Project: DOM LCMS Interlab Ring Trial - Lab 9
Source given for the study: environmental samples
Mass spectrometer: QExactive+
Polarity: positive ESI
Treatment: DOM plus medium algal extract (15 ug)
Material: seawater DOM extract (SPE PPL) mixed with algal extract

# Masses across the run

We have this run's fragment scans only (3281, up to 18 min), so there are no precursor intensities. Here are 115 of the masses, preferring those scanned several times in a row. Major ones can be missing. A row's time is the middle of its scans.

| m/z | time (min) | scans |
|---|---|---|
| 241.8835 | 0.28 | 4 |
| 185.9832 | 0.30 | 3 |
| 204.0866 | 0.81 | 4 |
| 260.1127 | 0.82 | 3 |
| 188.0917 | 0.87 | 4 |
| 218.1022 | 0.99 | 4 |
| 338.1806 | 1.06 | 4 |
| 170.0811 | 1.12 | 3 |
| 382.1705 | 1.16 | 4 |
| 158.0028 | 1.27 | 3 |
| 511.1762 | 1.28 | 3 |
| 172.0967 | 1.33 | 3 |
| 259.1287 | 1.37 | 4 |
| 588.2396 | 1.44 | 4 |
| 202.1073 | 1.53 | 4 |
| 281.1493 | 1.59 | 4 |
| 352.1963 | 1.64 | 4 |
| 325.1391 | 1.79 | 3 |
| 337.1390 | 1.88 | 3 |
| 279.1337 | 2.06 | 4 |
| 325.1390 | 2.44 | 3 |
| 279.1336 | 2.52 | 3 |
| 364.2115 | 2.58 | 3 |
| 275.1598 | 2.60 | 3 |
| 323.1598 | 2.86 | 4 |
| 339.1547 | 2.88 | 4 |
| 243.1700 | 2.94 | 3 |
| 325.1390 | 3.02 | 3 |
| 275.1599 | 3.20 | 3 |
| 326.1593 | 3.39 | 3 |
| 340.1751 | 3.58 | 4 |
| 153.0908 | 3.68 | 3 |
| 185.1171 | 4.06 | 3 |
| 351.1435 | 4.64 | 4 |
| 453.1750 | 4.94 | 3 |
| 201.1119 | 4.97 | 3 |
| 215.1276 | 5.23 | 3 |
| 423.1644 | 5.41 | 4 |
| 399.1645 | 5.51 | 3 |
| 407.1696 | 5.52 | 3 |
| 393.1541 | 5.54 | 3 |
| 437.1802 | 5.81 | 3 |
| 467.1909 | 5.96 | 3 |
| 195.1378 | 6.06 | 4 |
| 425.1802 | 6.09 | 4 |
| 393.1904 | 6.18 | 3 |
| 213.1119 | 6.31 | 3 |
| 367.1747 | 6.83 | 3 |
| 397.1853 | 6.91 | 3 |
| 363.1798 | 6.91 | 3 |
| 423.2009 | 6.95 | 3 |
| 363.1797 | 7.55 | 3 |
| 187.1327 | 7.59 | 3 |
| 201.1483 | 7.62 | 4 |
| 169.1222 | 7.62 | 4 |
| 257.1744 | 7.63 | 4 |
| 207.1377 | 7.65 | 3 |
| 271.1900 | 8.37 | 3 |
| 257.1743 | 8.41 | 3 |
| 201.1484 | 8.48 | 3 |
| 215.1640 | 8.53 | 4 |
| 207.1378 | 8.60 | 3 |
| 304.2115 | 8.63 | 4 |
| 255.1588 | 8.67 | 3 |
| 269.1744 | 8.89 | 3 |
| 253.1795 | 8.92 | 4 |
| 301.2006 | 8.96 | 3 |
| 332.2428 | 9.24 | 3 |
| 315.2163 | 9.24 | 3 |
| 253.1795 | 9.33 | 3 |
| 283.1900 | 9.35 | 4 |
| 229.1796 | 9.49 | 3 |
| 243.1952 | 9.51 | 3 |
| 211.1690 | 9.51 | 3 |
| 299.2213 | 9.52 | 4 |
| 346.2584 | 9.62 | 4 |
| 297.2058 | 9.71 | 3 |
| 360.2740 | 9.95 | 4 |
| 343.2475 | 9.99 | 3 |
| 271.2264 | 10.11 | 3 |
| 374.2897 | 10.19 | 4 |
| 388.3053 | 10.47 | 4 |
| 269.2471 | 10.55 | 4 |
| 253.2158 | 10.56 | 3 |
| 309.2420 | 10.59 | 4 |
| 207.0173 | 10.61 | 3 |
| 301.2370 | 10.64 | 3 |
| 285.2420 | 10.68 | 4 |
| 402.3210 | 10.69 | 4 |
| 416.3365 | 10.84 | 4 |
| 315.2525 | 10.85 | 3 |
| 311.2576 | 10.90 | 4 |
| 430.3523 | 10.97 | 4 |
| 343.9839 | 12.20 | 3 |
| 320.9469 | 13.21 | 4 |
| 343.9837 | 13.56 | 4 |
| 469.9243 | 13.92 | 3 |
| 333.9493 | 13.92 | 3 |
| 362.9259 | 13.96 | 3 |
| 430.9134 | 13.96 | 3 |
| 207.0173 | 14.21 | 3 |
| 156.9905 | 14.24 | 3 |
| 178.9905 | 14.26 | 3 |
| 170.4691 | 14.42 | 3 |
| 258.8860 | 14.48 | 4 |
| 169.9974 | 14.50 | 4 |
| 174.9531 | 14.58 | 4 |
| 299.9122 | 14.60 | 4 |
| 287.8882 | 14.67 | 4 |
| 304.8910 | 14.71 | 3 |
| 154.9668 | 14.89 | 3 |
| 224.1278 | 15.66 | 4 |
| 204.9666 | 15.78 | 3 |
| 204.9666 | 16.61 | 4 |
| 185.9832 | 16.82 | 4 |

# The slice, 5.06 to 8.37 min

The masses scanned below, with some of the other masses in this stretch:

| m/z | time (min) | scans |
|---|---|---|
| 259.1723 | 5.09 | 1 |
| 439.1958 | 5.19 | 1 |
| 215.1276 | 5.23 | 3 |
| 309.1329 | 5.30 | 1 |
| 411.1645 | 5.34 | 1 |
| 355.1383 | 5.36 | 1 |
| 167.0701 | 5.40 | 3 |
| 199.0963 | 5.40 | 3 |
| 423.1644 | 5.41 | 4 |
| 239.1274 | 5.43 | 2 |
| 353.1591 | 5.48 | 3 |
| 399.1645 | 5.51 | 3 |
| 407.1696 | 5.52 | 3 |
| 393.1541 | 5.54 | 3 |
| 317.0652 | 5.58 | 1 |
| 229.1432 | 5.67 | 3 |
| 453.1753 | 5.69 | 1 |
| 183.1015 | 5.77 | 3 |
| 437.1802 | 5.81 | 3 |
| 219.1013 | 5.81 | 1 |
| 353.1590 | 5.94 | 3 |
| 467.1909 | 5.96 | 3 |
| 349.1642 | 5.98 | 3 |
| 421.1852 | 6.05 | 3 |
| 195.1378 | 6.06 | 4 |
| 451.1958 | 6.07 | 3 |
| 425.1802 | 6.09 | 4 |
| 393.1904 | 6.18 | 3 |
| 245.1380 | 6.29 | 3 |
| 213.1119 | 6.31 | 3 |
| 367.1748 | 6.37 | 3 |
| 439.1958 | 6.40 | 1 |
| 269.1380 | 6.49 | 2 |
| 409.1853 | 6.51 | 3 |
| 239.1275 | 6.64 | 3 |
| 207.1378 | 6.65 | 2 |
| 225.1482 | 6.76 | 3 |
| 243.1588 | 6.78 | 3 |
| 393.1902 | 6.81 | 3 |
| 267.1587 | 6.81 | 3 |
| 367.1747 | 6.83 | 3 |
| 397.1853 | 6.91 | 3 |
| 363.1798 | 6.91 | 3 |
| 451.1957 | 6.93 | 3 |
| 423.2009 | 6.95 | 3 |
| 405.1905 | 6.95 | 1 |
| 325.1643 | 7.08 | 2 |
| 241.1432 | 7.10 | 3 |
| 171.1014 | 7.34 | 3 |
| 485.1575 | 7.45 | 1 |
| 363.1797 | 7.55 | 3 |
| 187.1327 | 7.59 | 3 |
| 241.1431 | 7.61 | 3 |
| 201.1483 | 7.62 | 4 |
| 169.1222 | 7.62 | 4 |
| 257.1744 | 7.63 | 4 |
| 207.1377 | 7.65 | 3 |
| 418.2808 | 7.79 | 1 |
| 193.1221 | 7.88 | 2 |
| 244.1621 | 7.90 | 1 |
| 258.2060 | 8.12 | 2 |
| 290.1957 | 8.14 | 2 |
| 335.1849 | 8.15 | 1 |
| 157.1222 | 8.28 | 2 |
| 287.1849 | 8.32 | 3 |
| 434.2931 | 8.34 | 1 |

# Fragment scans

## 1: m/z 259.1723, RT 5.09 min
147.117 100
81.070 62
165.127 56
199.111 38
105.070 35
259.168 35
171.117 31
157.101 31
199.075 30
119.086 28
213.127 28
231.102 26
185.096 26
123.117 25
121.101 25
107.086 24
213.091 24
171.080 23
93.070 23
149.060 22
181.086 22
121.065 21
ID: Candidate ion formulas, none certain: C14H27O2S+ 0.16. By mass alone: 123.117 C9H15+, 81.070 C6H9+.

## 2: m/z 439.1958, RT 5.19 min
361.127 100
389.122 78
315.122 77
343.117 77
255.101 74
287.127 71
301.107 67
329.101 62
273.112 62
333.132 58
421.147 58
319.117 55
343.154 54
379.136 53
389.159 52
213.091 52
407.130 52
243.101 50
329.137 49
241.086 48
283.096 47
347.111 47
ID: Best ion formula, uncertain: C22H31O9+. This ion alone may not settle the call.

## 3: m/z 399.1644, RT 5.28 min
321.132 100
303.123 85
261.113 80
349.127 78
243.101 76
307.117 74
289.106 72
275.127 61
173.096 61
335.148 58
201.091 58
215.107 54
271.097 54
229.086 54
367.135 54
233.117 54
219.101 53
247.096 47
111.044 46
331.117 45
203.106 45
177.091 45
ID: Likely formula C19H26O9 ([M+H]+, ion C19H27O9+).
Fragment ions: 303.123 = C17H19O5+; 271.097 = C16H15O4+; 261.113 = C15H17O4+; 247.096 = C14H15O4+; 233.117 = C14H17O3+; 219.101 = C13H15O3+; 215.107 = C14H15O2+; 203.106 = C13H15O2+; 201.091 = C13H13O2+; 177.091 = C11H13O2+; 173.096 = C12H13O+; 111.044 = C6H7O2+

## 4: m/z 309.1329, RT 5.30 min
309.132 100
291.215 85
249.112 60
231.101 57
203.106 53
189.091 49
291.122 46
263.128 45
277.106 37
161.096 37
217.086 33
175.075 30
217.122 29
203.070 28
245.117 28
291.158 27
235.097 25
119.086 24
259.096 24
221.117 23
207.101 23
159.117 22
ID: Likely formula C16H20O6 ([M+H]+, ion C16H21O6+).
Fragment ions: 309.132 = C16H21O6+ precursor; 291.122 = C16H19O5+ (loss of H2O); 263.128 = C15H19O4+ (loss of CH2O2); 259.096 = C15H15O4+; 249.112 = C14H17O4+ (loss of C2H4O2); 245.117 = C15H17O3+ (loss of CH2O2 + H2O); 235.097 = C13H15O4+ (loss of C3H6O2); 231.101 = C14H15O3+ (loss of C2H6O3); 221.117 = C13H17O3+ (loss of C3H4O3); 217.122 = C14H17O2+ (loss of C2H4O4); 217.086 = C13H13O3+ (loss of C3H8O3); 207.101 = C12H15O3+; 203.106 = C13H15O2+; 203.070 = C12H11O3+; 189.091 = C12H13O2+; 175.075 = C11H11O2+; 161.096 = C11H13O+; 159.117 = C12H15+; 119.086 = C9H11+

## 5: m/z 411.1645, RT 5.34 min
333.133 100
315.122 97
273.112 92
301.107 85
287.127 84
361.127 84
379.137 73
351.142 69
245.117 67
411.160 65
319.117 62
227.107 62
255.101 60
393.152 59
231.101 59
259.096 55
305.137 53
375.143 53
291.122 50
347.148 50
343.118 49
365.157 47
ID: Likely formula C20H26O9 ([M+H]+, ion C20H27O9+).

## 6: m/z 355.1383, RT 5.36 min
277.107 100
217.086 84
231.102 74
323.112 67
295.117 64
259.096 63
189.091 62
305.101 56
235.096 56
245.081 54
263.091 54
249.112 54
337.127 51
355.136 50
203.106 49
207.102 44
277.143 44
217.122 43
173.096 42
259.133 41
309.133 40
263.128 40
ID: Likely formula C17H22O8 ([M+H]+, ion C17H23O8+).
Fragment ions: 355.136 = C17H23O8+ precursor; 277.143 = C16H21O4+ (loss of CH2O4); 277.107 = C15H17O5+ (loss of C2H6O3); 263.128 = C15H19O4+ (loss of C2H4O4); 259.133 = C16H19O3+ (loss of CH4O5); 259.096 = C15H15O4+; 249.112 = C14H17O4+; 245.081 = C14H13O4+; 235.096 = C13H15O4+; 231.102 = C14H15O3+; 217.122 = C14H17O2+; 217.086 = C13H13O3+; 207.102 = C12H15O3+; 203.106 = C13H15O2+; 189.091 = C12H13O2+; 173.096 = C12H13O+

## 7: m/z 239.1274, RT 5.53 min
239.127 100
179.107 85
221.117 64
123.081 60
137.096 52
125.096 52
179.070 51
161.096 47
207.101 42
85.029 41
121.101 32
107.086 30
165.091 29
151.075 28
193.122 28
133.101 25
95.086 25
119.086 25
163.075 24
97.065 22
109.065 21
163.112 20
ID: Likely formula C13H18O4 ([M+H]+, ion C13H19O4+).
Fragment ions: 239.127 = C13H19O4+ precursor; 221.117 = C13H17O3+ (loss of H2O); 207.101 = C12H15O3+ (loss of CH4O); 193.122 = C12H17O2+ (loss of CH2O2); 179.107 = C11H15O2+ (loss of C2H4O2); 179.070 = C10H11O3+ (loss of C3H8O); 165.091 = C10H13O2+ (loss of C3H6O2); 163.112 = C11H15O+ (loss of C2H4O3); 163.075 = C10H11O2+ (loss of C3H8O2); 161.096 = C11H13O+ (loss of C2H6O3); 151.075 = C9H11O2+ (loss of C4H8O2); 137.096 = C9H13O+; 133.101 = C10H13+; 125.096 = C8H13O+; 123.081 = C8H11O+; 121.101 = C9H13+; 119.086 = C9H11+; 109.065 = C7H9O+; 107.086 = C8H11+; 97.065 = C6H9O+; 95.086 = C7H11+; 85.029 = C4H5O2+

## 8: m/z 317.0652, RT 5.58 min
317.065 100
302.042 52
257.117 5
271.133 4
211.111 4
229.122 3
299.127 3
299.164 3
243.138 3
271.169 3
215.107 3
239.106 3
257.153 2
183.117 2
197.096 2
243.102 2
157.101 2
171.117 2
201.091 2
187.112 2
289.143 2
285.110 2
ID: The ion is C16H13O7+.

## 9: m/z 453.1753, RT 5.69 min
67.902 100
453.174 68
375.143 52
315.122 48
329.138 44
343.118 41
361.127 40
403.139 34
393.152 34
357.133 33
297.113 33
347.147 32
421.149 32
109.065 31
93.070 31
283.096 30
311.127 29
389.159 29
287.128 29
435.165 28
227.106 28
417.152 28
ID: By mass alone: 109.065 C7H9O+, 93.070 C7H9+.

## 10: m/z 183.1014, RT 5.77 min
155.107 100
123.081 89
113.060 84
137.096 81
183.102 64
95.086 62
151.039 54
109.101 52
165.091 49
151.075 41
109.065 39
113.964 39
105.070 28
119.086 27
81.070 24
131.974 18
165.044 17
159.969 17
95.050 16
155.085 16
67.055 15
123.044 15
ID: The ion is C10H15O3+. This scan alone may not settle the call.
Fragment ions: 183.102 = C10H15O3+ precursor; 165.091 = C10H13O2+ (loss of H2O); 155.107 = C9H15O2+ (loss of CO); 151.075 = C9H11O2+ (loss of CH4O); 137.096 = C9H13O+ (loss of CH2O2); 123.081 = C8H11O+ (loss of C2H4O2); 123.044 = C7H7O2+ (loss of C3H8O); 119.086 = C9H11+ (loss of CH2O2 + H2O); 113.060 = C6H9O2+ (loss of C4H6O); 109.101 = C8H13+ (loss of C2H2O3); 109.065 = C7H9O+ (loss of C3H6O2); 105.070 = C8H9+ (loss of C2H6O3); 95.086 = C7H11+ (loss of C3H4O3); 95.050 = C6H7O+ (loss of C4H8O2); 81.070 = C6H9+; 67.055 = C5H7+

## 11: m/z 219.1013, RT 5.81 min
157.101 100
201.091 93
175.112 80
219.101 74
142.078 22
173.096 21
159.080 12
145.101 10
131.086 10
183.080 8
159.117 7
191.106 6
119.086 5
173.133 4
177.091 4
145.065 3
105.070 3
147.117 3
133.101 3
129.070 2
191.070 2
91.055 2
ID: Likely formula C13H14O3 ([M+H]+, ion C13H15O3+).
Fragment ions: 219.101 = C13H15O3+ precursor; 201.091 = C13H13O2+ (loss of H2O); 191.106 = C12H15O2+ (loss of CO); 183.080 = C13H11O+ (loss of 2 H2O); 175.112 = C12H15O+ (loss of CO2); 173.096 = C12H13O+ (loss of CH2O2); 159.080 = C11H11O+ (loss of C2H4O2); 157.101 = C12H13+ (loss of CH2O3); 145.101 = C11H13+ (loss of C2H2O3); 142.078 = C11H10+•; 131.086 = C10H11+ (loss of C3H4O3); 119.086 = C9H11+

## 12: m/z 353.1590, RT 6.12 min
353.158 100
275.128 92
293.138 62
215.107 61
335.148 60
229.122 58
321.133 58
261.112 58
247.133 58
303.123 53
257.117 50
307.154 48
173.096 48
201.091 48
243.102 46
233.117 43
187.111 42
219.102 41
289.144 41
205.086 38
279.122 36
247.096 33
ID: Neutral losses: CH2O2 to 307.154, C2H4O2 to 293.138, CH2O2 + H2O to 289.144, C6H12O6 to 173.096. By mass alone: 173.096 C12H13O+.

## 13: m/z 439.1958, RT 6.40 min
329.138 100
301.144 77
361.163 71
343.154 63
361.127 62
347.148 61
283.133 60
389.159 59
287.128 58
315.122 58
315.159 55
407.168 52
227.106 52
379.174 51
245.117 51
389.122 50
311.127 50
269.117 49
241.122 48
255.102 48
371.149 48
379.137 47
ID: Best ion formula, uncertain: C22H31O9+.

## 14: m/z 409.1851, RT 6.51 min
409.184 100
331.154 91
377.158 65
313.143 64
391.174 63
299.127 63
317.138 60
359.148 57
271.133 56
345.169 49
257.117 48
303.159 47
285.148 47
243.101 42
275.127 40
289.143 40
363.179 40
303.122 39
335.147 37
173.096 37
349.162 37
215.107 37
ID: Likely formula C21H28O8 ([M+H]+, ion C21H29O8+).

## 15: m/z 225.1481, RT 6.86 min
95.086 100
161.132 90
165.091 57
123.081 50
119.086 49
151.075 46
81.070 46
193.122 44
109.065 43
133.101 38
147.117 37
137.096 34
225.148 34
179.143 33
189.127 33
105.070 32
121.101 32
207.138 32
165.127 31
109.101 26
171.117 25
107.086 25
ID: Likely formula C13H20O3 ([M+H]+, ion C13H21O3+).
Fragment ions: 225.148 = C13H21O3+ precursor; 207.138 = C13H19O2+ (loss of H2O); 193.122 = C12H17O2+ (loss of CH4O); 189.127 = C13H17O+ (loss of 2 H2O); 179.143 = C12H19O+ (loss of CH2O2); 171.117 = C13H15+ (loss of 3 H2O); 165.127 = C11H17O+ (loss of C2H4O2); 165.091 = C10H13O2+ (loss of C3H8O); 161.132 = C12H17+ (loss of CH2O2 + H2O); 151.075 = C9H11O2+ (loss of C4H10O); 147.117 = C11H15+ (loss of C2H6O3); 137.096 = C9H13O+ (loss of C4H8O2); 133.101 = C10H13+ (loss of C3H8O3); 123.081 = C8H11O+; 121.101 = C9H13+; 119.086 = C9H11+; 109.101 = C8H13+; 109.065 = C7H9O+; 107.086 = C8H11+; 105.070 = C8H9+; 95.086 = C7H11+; 81.070 = C6H9+

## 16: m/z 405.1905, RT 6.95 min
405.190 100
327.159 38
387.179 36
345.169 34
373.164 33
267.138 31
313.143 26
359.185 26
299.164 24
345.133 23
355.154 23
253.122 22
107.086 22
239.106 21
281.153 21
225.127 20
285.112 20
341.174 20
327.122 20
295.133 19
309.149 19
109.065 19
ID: Likely formula C22H28O7 ([M+H]+, ion C22H29O7+).
Fragment ions: 405.190 = C22H29O7+ precursor; 309.149 = C20H21O3+; 299.164 = C19H23O3+; 295.133 = C19H19O3+; 285.112 = C17H17O4+; 267.138 = C18H19O2+; 253.122 = C17H17O2+; 239.106 = C16H15O2+; 225.127 = C16H17O+; 109.065 = C7H9O+; 107.086 = C8H11+

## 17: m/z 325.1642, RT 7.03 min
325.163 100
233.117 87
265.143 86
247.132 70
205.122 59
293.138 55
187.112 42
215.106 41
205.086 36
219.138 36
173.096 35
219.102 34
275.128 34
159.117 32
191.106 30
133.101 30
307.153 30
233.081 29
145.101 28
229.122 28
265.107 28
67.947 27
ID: Neutral losses: C2H4O2 to 265.143, C6H12O6 to 145.101. By mass alone: 173.096 C12H13O+, 145.101 C11H13+, 133.101 C10H13+.

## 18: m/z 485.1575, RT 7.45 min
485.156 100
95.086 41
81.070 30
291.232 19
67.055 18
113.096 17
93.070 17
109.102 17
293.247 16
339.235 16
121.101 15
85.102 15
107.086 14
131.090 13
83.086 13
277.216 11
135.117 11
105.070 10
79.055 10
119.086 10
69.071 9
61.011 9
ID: By mass alone: 135.117 C10H15+, 121.101 C9H13+, 119.086 C9H11+, 113.096 C7H13O+, 109.102 C8H13+, 107.086 C8H11+, 105.070 C8H9+, 95.086 C7H11+, 93.070 C7H9+, 85.102 C6H13+, 83.086 C6H11+, 81.070 C6H9+, 79.055 C6H7+.

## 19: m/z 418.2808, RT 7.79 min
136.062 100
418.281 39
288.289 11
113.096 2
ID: Likely formula C22H35N5O3 ([M+H]+, ion C22H36N5O3+).
Fragment ions: 418.281 = C22H36N5O3+ precursor; 136.062 = C5H6N5+

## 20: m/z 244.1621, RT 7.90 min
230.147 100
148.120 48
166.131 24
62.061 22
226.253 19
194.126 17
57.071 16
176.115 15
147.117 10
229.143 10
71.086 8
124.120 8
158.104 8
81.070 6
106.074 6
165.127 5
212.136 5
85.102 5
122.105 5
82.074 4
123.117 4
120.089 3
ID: By mass alone: 71.086 C5H11+.

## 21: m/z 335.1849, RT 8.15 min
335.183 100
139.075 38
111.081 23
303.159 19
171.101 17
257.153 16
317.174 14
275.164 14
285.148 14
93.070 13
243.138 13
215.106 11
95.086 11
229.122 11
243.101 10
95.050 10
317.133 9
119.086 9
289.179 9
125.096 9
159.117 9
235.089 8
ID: Neutral losses: CH4O to 303.159, CH2O2 to 289.179, C2H4O2 to 275.164. By mass alone: 125.096 C8H13O+, 119.086 C9H11+, 111.081 C7H11O+, 95.086 C7H11+, 95.050 C6H7O+, 93.070 C7H9+.

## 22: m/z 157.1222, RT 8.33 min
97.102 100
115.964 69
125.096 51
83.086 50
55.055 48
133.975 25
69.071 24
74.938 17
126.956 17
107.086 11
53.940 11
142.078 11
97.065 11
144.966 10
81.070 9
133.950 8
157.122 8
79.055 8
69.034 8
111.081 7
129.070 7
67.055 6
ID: Likely formula C9H16O2 ([M+H]+, ion C9H17O2+).
Fragment ions: 157.122 = C9H17O2+ precursor; 125.096 = C8H13O+ (loss of CH4O); 111.081 = C7H11O+ (loss of C2H6O); 107.086 = C8H11+; 97.102 = C7H13+ (loss of C2H4O2); 97.065 = C6H9O+ (loss of C3H8O); 83.086 = C6H11+ (loss of C3H6O2); 81.070 = C6H9+ (loss of C3H8O2); 79.055 = C6H7+; 69.071 = C5H9+ (loss of C4H8O2); 69.034 = C4H5O+ (loss of C5H12O); 67.055 = C5H7+ (loss of C4H10O2); 55.055 = C4H7+

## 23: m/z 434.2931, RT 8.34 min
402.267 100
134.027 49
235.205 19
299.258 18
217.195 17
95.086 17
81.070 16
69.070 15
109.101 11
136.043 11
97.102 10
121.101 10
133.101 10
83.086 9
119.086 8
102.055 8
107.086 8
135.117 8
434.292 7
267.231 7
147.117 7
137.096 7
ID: Likely formula C22H43NO5S ([M+H]+, ion C22H44NO5S+). Class: Carboxylic acids and derivatives.
Fragment ions: 434.292 = C22H44NO5S+ precursor; 235.205 = C16H27O+; 217.195 = C16H25+; 147.117 = C11H15+; 137.096 = C9H13O+; 136.043 = C4H10NO2S+; 135.117 = C10H15+; 134.027 = C4H8NO2S+; 133.101 = C10H13+; 121.101 = C9H13+; 119.086 = C9H11+; 109.101 = C8H13+; 107.086 = C8H11+; 102.055 = C4H8NO2+; 97.102 = C7H13+; 95.086 = C7H11+; 83.086 = C6H11+; 81.070 = C6H9+; 69.070 = C5H9+

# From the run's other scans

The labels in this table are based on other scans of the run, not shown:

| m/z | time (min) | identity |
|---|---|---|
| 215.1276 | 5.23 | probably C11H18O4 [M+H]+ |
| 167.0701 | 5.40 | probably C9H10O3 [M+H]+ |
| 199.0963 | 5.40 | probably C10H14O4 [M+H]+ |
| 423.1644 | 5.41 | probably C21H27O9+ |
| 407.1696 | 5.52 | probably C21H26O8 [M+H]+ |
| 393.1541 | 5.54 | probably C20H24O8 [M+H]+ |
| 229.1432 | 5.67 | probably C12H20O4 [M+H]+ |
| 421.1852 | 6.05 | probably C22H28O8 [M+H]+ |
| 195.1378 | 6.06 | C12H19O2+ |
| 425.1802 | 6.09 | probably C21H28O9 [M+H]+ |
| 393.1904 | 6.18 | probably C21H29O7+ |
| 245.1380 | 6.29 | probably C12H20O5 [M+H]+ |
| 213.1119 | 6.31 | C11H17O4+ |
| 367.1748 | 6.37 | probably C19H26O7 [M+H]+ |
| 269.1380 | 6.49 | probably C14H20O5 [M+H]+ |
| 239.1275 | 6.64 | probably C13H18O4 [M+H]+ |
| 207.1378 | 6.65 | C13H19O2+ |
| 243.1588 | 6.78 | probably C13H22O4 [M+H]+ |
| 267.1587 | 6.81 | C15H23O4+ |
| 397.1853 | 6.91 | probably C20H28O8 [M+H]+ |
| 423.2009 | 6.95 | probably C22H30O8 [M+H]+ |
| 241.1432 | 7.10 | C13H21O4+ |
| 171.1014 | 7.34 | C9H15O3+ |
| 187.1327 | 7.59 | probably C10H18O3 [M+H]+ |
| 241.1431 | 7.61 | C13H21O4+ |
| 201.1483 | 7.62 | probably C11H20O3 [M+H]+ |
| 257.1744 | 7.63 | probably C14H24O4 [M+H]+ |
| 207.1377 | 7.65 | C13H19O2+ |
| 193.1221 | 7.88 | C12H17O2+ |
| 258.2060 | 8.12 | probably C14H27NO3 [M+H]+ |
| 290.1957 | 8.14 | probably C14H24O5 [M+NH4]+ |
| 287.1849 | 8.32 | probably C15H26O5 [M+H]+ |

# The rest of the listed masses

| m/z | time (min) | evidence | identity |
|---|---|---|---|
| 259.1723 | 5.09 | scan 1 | unlabelled |
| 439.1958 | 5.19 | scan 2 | tentatively C22H31O9+ |
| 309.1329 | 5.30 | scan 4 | probably C16H20O6 [M+H]+ |
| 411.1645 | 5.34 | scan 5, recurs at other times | probably C20H26O9 [M+H]+ (perhaps background, or a peak's tail) |
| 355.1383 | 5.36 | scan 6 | probably C17H22O8 [M+H]+ |
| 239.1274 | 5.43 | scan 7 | probably C13H18O4 [M+H]+ |
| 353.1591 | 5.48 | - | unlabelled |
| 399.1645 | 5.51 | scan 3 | probably C19H26O9 [M+H]+ |
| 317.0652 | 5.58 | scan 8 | probably C16H13O7+ |
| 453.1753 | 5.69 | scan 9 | unlabelled |
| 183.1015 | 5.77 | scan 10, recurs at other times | probably C10H15O3+ (perhaps background, or a peak's tail) |
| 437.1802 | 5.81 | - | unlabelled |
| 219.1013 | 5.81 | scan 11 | probably C13H14O3 [M+H]+ |
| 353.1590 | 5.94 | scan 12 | unlabelled |
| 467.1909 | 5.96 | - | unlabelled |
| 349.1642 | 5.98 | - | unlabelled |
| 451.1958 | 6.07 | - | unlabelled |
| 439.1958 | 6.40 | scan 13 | tentatively C22H31O9+ |
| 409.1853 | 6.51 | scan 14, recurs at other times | probably C21H28O8 [M+H]+ (perhaps background, or a peak's tail) |
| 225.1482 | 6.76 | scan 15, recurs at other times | probably C13H20O3 [M+H]+ (perhaps background, or a peak's tail) |
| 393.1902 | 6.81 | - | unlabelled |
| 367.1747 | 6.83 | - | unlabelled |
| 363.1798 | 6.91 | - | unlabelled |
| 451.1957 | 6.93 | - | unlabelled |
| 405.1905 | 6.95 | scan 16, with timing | probably [M+H-H2O]+ of the molecule that gives 423.2009 (C22H30O8) |
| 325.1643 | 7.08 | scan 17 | unlabelled |
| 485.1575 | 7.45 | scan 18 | unlabelled |
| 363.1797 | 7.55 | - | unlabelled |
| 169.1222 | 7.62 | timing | probably [M+H-H2O]+ of the molecule that gives 187.1327 (C10H18O3) |
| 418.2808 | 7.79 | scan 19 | probably C22H35N5O3 [M+H]+ |
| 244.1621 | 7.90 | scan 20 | unlabelled |
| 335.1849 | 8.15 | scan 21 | unlabelled |
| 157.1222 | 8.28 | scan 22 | probably C9H16O2 [M+H]+ |
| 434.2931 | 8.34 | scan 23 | probably C22H43NO5S [M+H]+ |

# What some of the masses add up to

- At 6.95 min, 2 masses probably come from one molecule, C22H30O8: 423.2009 [M+H]+ and 405.1905 [M+H-H2O]+.
- At 7.59 min, 2 masses probably come from one molecule, C10H18O3: 187.1327 [M+H]+ and 169.1222 [M+H-H2O]+.